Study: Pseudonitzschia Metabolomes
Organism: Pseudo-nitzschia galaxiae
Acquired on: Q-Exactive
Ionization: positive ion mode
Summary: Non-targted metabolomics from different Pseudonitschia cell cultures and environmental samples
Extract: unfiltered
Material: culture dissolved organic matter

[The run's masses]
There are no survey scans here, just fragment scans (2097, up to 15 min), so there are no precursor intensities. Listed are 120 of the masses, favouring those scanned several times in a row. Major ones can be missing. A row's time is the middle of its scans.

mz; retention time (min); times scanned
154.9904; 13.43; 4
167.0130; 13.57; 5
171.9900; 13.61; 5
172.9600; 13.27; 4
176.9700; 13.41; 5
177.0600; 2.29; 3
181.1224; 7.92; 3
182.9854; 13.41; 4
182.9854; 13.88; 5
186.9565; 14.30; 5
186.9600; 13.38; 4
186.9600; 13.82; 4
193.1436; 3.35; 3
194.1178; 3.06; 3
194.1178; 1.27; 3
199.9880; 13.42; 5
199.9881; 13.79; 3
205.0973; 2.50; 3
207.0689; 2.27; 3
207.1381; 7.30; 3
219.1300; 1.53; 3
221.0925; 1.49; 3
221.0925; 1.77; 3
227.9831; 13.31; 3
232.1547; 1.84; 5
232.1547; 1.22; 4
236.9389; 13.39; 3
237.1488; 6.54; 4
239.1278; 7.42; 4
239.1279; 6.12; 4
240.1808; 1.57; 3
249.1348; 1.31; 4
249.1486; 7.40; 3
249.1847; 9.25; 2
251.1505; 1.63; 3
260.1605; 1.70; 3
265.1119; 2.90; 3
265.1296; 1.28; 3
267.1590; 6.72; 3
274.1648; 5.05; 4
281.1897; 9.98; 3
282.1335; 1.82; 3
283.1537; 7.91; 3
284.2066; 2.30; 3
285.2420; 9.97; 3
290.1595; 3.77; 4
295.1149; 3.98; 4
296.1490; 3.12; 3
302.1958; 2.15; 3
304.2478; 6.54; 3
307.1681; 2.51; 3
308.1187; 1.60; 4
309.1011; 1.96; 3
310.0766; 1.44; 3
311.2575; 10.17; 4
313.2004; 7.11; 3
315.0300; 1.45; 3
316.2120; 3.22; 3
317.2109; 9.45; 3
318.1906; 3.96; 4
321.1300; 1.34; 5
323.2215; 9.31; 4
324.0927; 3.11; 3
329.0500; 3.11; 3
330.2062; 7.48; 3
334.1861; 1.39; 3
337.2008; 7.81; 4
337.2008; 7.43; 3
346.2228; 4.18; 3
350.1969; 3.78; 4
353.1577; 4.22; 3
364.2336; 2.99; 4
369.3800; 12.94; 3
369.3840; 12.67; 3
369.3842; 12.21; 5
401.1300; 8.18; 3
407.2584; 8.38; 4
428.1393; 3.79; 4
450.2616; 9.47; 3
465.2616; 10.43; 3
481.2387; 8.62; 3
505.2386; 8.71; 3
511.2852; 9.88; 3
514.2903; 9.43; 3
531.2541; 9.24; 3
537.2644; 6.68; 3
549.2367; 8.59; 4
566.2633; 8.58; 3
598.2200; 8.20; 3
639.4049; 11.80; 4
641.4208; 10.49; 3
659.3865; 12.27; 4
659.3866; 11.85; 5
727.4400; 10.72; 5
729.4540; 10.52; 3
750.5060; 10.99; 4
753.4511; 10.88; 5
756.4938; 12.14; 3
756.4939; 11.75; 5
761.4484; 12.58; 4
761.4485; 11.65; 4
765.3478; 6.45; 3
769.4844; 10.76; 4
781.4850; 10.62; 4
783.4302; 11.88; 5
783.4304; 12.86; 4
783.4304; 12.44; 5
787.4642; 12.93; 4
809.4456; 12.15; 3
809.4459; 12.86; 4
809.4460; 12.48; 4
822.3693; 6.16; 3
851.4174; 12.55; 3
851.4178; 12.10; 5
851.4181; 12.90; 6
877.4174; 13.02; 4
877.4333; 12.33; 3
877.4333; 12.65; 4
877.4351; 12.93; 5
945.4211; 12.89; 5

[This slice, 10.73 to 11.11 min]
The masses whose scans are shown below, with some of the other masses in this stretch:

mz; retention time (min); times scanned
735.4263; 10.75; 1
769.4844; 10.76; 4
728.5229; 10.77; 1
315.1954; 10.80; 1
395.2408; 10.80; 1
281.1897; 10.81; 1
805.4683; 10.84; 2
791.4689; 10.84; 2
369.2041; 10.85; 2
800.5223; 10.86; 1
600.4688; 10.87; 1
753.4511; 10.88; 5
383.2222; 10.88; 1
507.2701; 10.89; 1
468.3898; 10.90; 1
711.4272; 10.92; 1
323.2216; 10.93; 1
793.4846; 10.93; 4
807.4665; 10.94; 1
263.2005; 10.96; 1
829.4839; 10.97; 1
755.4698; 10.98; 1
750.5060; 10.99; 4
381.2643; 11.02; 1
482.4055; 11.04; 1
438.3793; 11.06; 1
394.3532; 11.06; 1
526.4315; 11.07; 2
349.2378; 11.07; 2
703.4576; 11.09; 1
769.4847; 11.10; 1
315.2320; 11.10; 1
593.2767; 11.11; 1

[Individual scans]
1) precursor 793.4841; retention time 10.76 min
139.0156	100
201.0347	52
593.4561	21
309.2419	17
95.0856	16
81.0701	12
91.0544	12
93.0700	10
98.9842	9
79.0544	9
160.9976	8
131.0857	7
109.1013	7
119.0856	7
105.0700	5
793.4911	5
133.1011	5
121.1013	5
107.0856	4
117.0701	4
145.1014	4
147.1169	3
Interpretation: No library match. No formula scored well. Fragments with one fitting formula: 131.0857 C10H11+, 119.0856 C9H11+, 109.1013 C8H13+, 105.0700 C8H9+, 95.0856 C7H11+, 93.0700 C7H9+, 91.0544 C7H7+, 81.0701 C6H9+, 79.0544 C6H7+.

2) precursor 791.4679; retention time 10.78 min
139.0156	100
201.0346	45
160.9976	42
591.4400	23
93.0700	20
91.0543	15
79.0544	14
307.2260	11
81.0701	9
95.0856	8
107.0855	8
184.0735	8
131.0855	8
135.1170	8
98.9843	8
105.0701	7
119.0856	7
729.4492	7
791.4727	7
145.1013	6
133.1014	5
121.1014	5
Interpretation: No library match. No formula scored well. Fragments with one fitting formula: 145.1013 C11H13+, 135.1170 C10H15+, 133.1014 C10H13+, 131.0855 C10H11+, 121.1014 C9H13+, 119.0856 C9H11+, 107.0855 C8H11+, 105.0701 C8H9+, 95.0856 C7H11+, 93.0700 C7H9+, 91.0543 C7H7+, 81.0701 C6H9+, 79.0544 C6H7+. Commonly read as 91.0543 (benzyl or tropylium), though other structures fit.

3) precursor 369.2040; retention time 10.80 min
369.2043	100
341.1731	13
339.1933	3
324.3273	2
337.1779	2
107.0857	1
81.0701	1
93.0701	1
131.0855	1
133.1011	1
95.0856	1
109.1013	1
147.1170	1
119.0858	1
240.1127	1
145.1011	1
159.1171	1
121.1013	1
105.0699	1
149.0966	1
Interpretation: Likely formula C21H30O4 ([M+Na]+, ion C21H30NaO4+).
Peak assignments: 81.0701: C6H9+ | 93.0701: C7H9+ | 95.0856: C7H11+ | 105.0699: C8H9+ | 107.0857: C8H11+ | 109.1013: C8H13+ | 119.0858: C9H11+ | 121.1013: C9H13+ | 131.0855: C10H11+ | 133.1011: C10H13+ | 145.1011: C11H13+ | 147.1170: C11H15+ | 149.0966: C10H13O+ | 159.1171: C12H15+ | 337.1779: C20H26NaO3+ (CH4O lost) | 339.1933: C20H28NaO3+ (CH2O lost) | 341.1731: C19H26NaO4+ (C2H4 lost) | 369.2043: C21H30NaO4+ (precursor)

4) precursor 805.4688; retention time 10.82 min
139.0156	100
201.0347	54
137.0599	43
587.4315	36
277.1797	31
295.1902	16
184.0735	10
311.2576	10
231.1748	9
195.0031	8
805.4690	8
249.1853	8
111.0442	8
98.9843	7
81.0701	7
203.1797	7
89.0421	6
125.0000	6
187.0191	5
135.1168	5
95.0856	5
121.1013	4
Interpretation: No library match. No formula scored well. Fragments with one fitting formula: 137.0599 C8H9O2+, 111.0442 C6H7O2+, 81.0701 C6H9+.

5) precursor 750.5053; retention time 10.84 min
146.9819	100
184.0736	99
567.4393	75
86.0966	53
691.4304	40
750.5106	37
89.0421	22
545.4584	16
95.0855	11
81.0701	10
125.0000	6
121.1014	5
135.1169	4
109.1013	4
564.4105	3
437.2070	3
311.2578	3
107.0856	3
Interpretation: The ion is C40H74NNaO8P+.
Peak assignments: 81.0701: C6H9+ | 86.0966: C5H12N+ | 95.0855: C7H11+ | 121.1014: C9H13+ | 135.1169: C10H15+ | 146.9819: C2H5NaO4P+ | 545.4584: C35H61O4+ | 691.4304: C37H65NaO8P+ (C3H9N lost) | 750.5106: C40H74NNaO8P+ (precursor)

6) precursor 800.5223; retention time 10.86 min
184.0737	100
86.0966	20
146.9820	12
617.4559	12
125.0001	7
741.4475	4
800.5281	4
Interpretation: The ion is C44H76NNaO8P+. Likely class: Glycerophospholipids.
Peak assignments: 86.0966: C5H12N+ | 146.9820: C2H5NaO4P+ | 741.4475: C41H67NaO8P+ (C3H9N lost) | 800.5281: C44H76NNaO8P+ (precursor)

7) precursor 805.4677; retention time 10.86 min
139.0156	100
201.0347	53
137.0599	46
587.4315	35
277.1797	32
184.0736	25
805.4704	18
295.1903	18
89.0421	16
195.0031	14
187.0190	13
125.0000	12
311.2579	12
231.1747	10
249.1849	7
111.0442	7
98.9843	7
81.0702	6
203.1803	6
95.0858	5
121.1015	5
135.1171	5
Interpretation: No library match. No formula scored well. Fragments with one fitting formula: 137.0599 C8H9O2+, 121.1015 C9H13+, 111.0442 C6H7O2+, 95.0858 C7H11+, 81.0702 C6H9+.

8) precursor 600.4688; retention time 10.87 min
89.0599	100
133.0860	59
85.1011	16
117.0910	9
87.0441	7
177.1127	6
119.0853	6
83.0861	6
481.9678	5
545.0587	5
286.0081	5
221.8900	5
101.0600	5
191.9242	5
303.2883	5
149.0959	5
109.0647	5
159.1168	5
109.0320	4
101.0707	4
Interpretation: Likely Polidocanol, CCCCCCCCCCCCOCCOCCOCCOCCOCCOCCOCCOCCOCCO or a close isomer (C30H62O10, [M+NH4]+).
Peak assignments: 83.0861: C6H11+ | 85.1011: C6H13+ | 87.0441: C4H7O2+ | 89.0599: C4H9O2+ | 101.0600: C5H9O2+ | 109.0647: C7H9O+ | 117.0910: C6H13O2+ | 119.0853: C9H11+ | 133.0860: C6H13O3+ | 149.0959: C10H13O+ | 159.1168: C12H15+ | 177.1127: C8H17O4+
Structure candidates for C30H62O10 [M+NH4]+, most likely first: Polidocanol, CCCCCCCCCCCCOCCOCCOCCOCCOCCOCCOCCOCCOCCO 27% | other 73%

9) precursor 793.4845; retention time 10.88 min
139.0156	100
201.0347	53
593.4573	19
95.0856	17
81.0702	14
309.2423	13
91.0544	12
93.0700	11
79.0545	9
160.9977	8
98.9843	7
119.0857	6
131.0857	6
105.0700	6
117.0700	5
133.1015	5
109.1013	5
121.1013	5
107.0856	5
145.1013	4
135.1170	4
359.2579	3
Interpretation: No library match. No formula scored well. Fragments with one fitting formula: 131.0857 C10H11+, 119.0857 C9H11+, 117.0700 C9H9+, 105.0700 C8H9+, 95.0856 C7H11+, 93.0700 C7H9+, 91.0544 C7H7+, 81.0702 C6H9+, 79.0545 C6H7+.

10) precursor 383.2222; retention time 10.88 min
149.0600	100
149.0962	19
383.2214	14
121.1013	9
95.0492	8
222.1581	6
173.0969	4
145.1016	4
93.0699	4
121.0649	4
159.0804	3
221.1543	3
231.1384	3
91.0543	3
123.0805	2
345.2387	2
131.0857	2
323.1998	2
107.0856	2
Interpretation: The ion is C24H31O4+.
Peak assignments: 93.0699: C7H9+ | 95.0492: C6H7O+ | 121.0649: C8H9O+ | 121.1013: C9H13+ | 145.1016: C11H13+ | 149.0600: C9H9O2+ | 149.0962: C10H13O+ | 173.0969: C12H13O+ | 383.2214: C24H31O4+ (precursor)

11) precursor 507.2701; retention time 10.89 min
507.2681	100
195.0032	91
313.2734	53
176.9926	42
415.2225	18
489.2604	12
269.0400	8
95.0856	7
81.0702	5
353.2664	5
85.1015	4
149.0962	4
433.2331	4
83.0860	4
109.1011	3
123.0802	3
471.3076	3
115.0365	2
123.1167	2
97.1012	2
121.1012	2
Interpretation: [M+Na]+ of LPG 16:0, C22H45O9P.
Peak assignments: 81.0702: C6H9+ | 83.0860: C6H11+ | 85.1015: C6H13+ | 95.0856: C7H11+ | 149.0962: C10H13O+ | 176.9926: C3H7NaO5P+ | 195.0032: C3H9NaO6P+ | 269.0400: C6H15NaO8P+ | 313.2734: C19H37O3+ | 353.2664: C19H38NaO4+ | 415.2225: C19H37NaO6P+ (C3H8O3 lost) | 433.2331: C19H39NaO7P+ (C3H6O2 lost) | 489.2604: C22H43NaO8P+ (H2O lost) | 507.2681: C22H45NaO9P+ (precursor)

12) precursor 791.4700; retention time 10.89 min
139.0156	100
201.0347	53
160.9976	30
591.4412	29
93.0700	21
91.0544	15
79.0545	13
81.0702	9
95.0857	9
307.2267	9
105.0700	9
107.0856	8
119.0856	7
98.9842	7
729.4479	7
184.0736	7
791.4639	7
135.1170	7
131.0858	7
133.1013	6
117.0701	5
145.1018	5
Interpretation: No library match. No formula scored well. Fragments with one fitting formula: 135.1170 C10H15+, 133.1013 C10H13+, 131.0858 C10H11+, 119.0856 C9H11+, 117.0701 C9H9+, 107.0856 C8H11+, 105.0700 C8H9+, 95.0857 C7H11+, 93.0700 C7H9+, 91.0544 C7H7+, 81.0702 C6H9+, 79.0545 C6H7+. Commonly read as 91.0544 (benzyl or tropylium), though other structures fit.

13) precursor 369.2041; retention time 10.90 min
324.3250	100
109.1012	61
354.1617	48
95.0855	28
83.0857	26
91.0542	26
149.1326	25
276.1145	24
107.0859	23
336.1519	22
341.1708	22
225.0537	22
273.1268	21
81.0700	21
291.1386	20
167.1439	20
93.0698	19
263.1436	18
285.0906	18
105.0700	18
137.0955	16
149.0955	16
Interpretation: Tentative composition C21H30NaO4+. This scan alone may not settle the call.
Peak assignments: 81.0700: C6H9+ | 83.0857: C6H11+ | 91.0542: C7H7+ | 93.0698: C7H9+ | 95.0855: C7H11+ | 105.0700: C8H9+ | 107.0859: C8H11+ | 109.1012: C8H13+ | 137.0955: C9H13O+ | 149.0955: C10H13O+ | 149.1326: C11H17+ | 167.1439: C11H19O+ | 263.1436: C19H19O+

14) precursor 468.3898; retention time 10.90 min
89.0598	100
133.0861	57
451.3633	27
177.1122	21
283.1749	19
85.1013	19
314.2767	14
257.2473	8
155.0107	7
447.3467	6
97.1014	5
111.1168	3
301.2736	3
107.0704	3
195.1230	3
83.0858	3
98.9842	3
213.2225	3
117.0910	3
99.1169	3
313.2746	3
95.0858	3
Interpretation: Likely formula C24H50O7 ([M+NH4]+, ion C24H54NO7+).
Peak assignments: 85.1013: C6H13+ | 97.1014: C7H13+ | 257.2473: C16H33O2+ | 283.1749: C12H27O7+ | 451.3633: C24H51O7+ (NH3 lost)
Structure candidates for C24H50O7 [M+NH4]+, most likely first: Hexaethylene glycol monododecyl ether, CCCCCCCCCCCCOCCOCCOCCOCCOCCOCCO 38% | CCCCCCCCCCC(C)OCCOCCOCCOCCOCCOCCO (in silico) 5% | other 57%

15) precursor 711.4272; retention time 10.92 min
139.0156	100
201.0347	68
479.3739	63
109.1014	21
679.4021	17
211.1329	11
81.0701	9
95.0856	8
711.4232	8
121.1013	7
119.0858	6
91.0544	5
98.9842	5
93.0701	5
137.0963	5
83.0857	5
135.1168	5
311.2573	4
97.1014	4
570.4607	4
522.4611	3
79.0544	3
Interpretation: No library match. No formula scored well. Mass differences fit CH4O to 679.4021. Fragments with one fitting formula: 121.1013 C9H13+, 119.0858 C9H11+, 109.1014 C8H13+, 95.0856 C7H11+, 91.0544 C7H7+, 81.0701 C6H9+.

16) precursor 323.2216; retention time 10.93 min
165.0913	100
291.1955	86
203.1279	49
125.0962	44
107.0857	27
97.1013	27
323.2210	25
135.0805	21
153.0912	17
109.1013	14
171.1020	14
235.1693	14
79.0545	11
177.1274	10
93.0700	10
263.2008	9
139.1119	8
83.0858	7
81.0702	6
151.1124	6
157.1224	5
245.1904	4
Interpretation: The ion is C19H31O4+.
Peak assignments: 79.0545: C6H7+ | 81.0702: C6H9+ | 83.0858: C6H11+ | 93.0700: C7H9+ | 97.1013: C7H13+ | 107.0857: C8H11+ | 109.1013: C8H13+ | 125.0962: C8H13O+ | 135.0805: C9H11O+ | 139.1119: C9H15O+ | 151.1124: C10H15O+ | 153.0912: C9H13O2+ | 157.1224: C9H17O2+ | 165.0913: C10H13O2+ | 171.1020: C9H15O3+ | 177.1274: C12H17O+ | 203.1279: C10H19O4+ | 235.1693: C15H23O2+ (C4H8O2 lost) | 245.1904: C17H25O+ (C2H6O3 lost) | 263.2008: C17H27O2+ (C2H4O2 lost) | 291.1955: C18H27O3+ (CH4O lost) | 323.2210: C19H31O4+ (precursor)

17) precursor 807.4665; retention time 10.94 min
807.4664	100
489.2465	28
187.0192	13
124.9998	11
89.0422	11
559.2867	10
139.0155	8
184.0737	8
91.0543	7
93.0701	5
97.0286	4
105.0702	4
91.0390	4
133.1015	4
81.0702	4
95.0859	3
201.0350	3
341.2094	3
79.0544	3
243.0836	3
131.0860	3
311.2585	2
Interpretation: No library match. No formula scored well. Fragments with one fitting formula: 133.1015 C10H13+, 131.0860 C10H11+, 105.0702 C8H9+, 97.0286 C5H5O2+, 95.0859 C7H11+, 93.0701 C7H9+, 91.0543 C7H7+, 91.0390 C3H7O3+, 81.0702 C6H9+, 79.0544 C6H7+. Commonly read as 91.0543 (benzyl or tropylium), though other structures fit.

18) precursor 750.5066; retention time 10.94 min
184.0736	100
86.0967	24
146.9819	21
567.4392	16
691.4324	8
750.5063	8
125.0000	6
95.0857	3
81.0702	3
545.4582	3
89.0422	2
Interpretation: The ion is C40H74NNaO8P+. Likely class: Glycerophospholipids.
Peak assignments: 86.0967: C5H12N+ | 146.9819: C2H5NaO4P+ | 691.4324: C37H65NaO8P+ (C3H9N lost) | 750.5063: C40H74NNaO8P+ (precursor)

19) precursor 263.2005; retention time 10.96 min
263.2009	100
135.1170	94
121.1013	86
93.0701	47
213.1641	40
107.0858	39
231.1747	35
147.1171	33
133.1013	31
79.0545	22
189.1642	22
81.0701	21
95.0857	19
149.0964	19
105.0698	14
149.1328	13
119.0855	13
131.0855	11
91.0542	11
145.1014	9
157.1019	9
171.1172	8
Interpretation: The ion is C17H27O2+.
Peak assignments: 79.0545: C6H7+ | 81.0701: C6H9+ | 91.0542: C7H7+ | 93.0701: C7H9+ | 95.0857: C7H11+ | 105.0698: C8H9+ | 107.0858: C8H11+ | 119.0855: C9H11+ | 121.1013: C9H13+ | 131.0855: C10H11+ | 133.1013: C10H13+ | 135.1170: C10H15+ | 145.1014: C11H13+ | 147.1171: C11H15+ | 149.0964: C10H13O+ | 149.1328: C11H17+ | 189.1642: C14H21+ (C3H6O2 lost) | 213.1641: C16H21+ | 231.1747: C16H23O+ (CH4O lost) | 263.2009: C17H27O2+ (precursor)

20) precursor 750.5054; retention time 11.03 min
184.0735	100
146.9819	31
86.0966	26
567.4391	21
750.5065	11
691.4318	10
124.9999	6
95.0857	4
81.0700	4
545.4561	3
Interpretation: The ion is C40H74NNaO8P+. Likely class: Glycerophospholipids.
Peak assignments: 86.0966: C5H12N+ | 146.9819: C2H5NaO4P+ | 691.4318: C37H65NaO8P+ (C3H9N lost) | 750.5065: C40H74NNaO8P+ (precursor)

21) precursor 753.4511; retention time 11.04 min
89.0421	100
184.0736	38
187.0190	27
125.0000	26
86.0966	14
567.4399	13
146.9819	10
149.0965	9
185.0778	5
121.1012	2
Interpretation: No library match. No formula scored well. Fragments with one fitting formula: 149.0965 C10H13O+, 86.0966 C5H12N+.

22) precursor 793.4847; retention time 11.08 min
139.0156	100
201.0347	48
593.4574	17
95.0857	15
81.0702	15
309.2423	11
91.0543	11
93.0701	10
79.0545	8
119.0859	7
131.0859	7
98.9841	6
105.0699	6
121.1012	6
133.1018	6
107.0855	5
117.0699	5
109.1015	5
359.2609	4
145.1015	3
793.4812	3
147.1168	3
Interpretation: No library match. No formula scored well. Fragments with one fitting formula: 133.1018 C10H13+, 131.0859 C10H11+, 121.1012 C9H13+, 119.0859 C9H11+, 117.0699 C9H9+, 107.0855 C8H11+, 105.0699 C8H9+, 95.0857 C7H11+, 93.0701 C7H9+, 91.0543 C7H7+, 81.0702 C6H9+, 79.0545 C6H7+.

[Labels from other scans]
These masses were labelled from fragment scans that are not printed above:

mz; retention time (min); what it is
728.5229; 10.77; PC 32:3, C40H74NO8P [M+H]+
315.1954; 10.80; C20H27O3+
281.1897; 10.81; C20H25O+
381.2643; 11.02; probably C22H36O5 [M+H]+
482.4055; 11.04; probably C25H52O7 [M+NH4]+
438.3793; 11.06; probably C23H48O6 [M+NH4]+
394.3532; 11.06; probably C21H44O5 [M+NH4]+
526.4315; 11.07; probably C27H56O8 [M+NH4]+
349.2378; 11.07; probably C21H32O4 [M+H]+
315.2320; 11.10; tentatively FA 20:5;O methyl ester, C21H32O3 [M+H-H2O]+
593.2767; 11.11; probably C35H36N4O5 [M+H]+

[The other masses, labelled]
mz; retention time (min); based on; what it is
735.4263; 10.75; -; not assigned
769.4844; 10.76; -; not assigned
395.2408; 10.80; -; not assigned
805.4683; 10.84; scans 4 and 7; not assigned
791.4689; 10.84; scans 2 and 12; not assigned
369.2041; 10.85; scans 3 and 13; probably C21H30O4 [M+Na]+
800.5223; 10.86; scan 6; C44H76NNaO8P+
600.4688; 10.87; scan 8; likely Polidocanol or an isomer, C30H62O10 [M+NH4]+, usually a lab contaminant
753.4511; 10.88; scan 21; not assigned
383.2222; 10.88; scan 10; C24H31O4+
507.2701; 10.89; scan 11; LPG 16:0, C22H45O9P [M+Na]+
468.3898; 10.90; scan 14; probably C24H50O7 [M+NH4]+
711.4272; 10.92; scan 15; not assigned
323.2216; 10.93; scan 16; C19H31O4+
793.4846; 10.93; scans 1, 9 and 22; not assigned
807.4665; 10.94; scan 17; not assigned
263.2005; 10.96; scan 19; C17H27O2+
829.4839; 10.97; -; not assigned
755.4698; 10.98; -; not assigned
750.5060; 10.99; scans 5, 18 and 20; C40H74NNaO8P+
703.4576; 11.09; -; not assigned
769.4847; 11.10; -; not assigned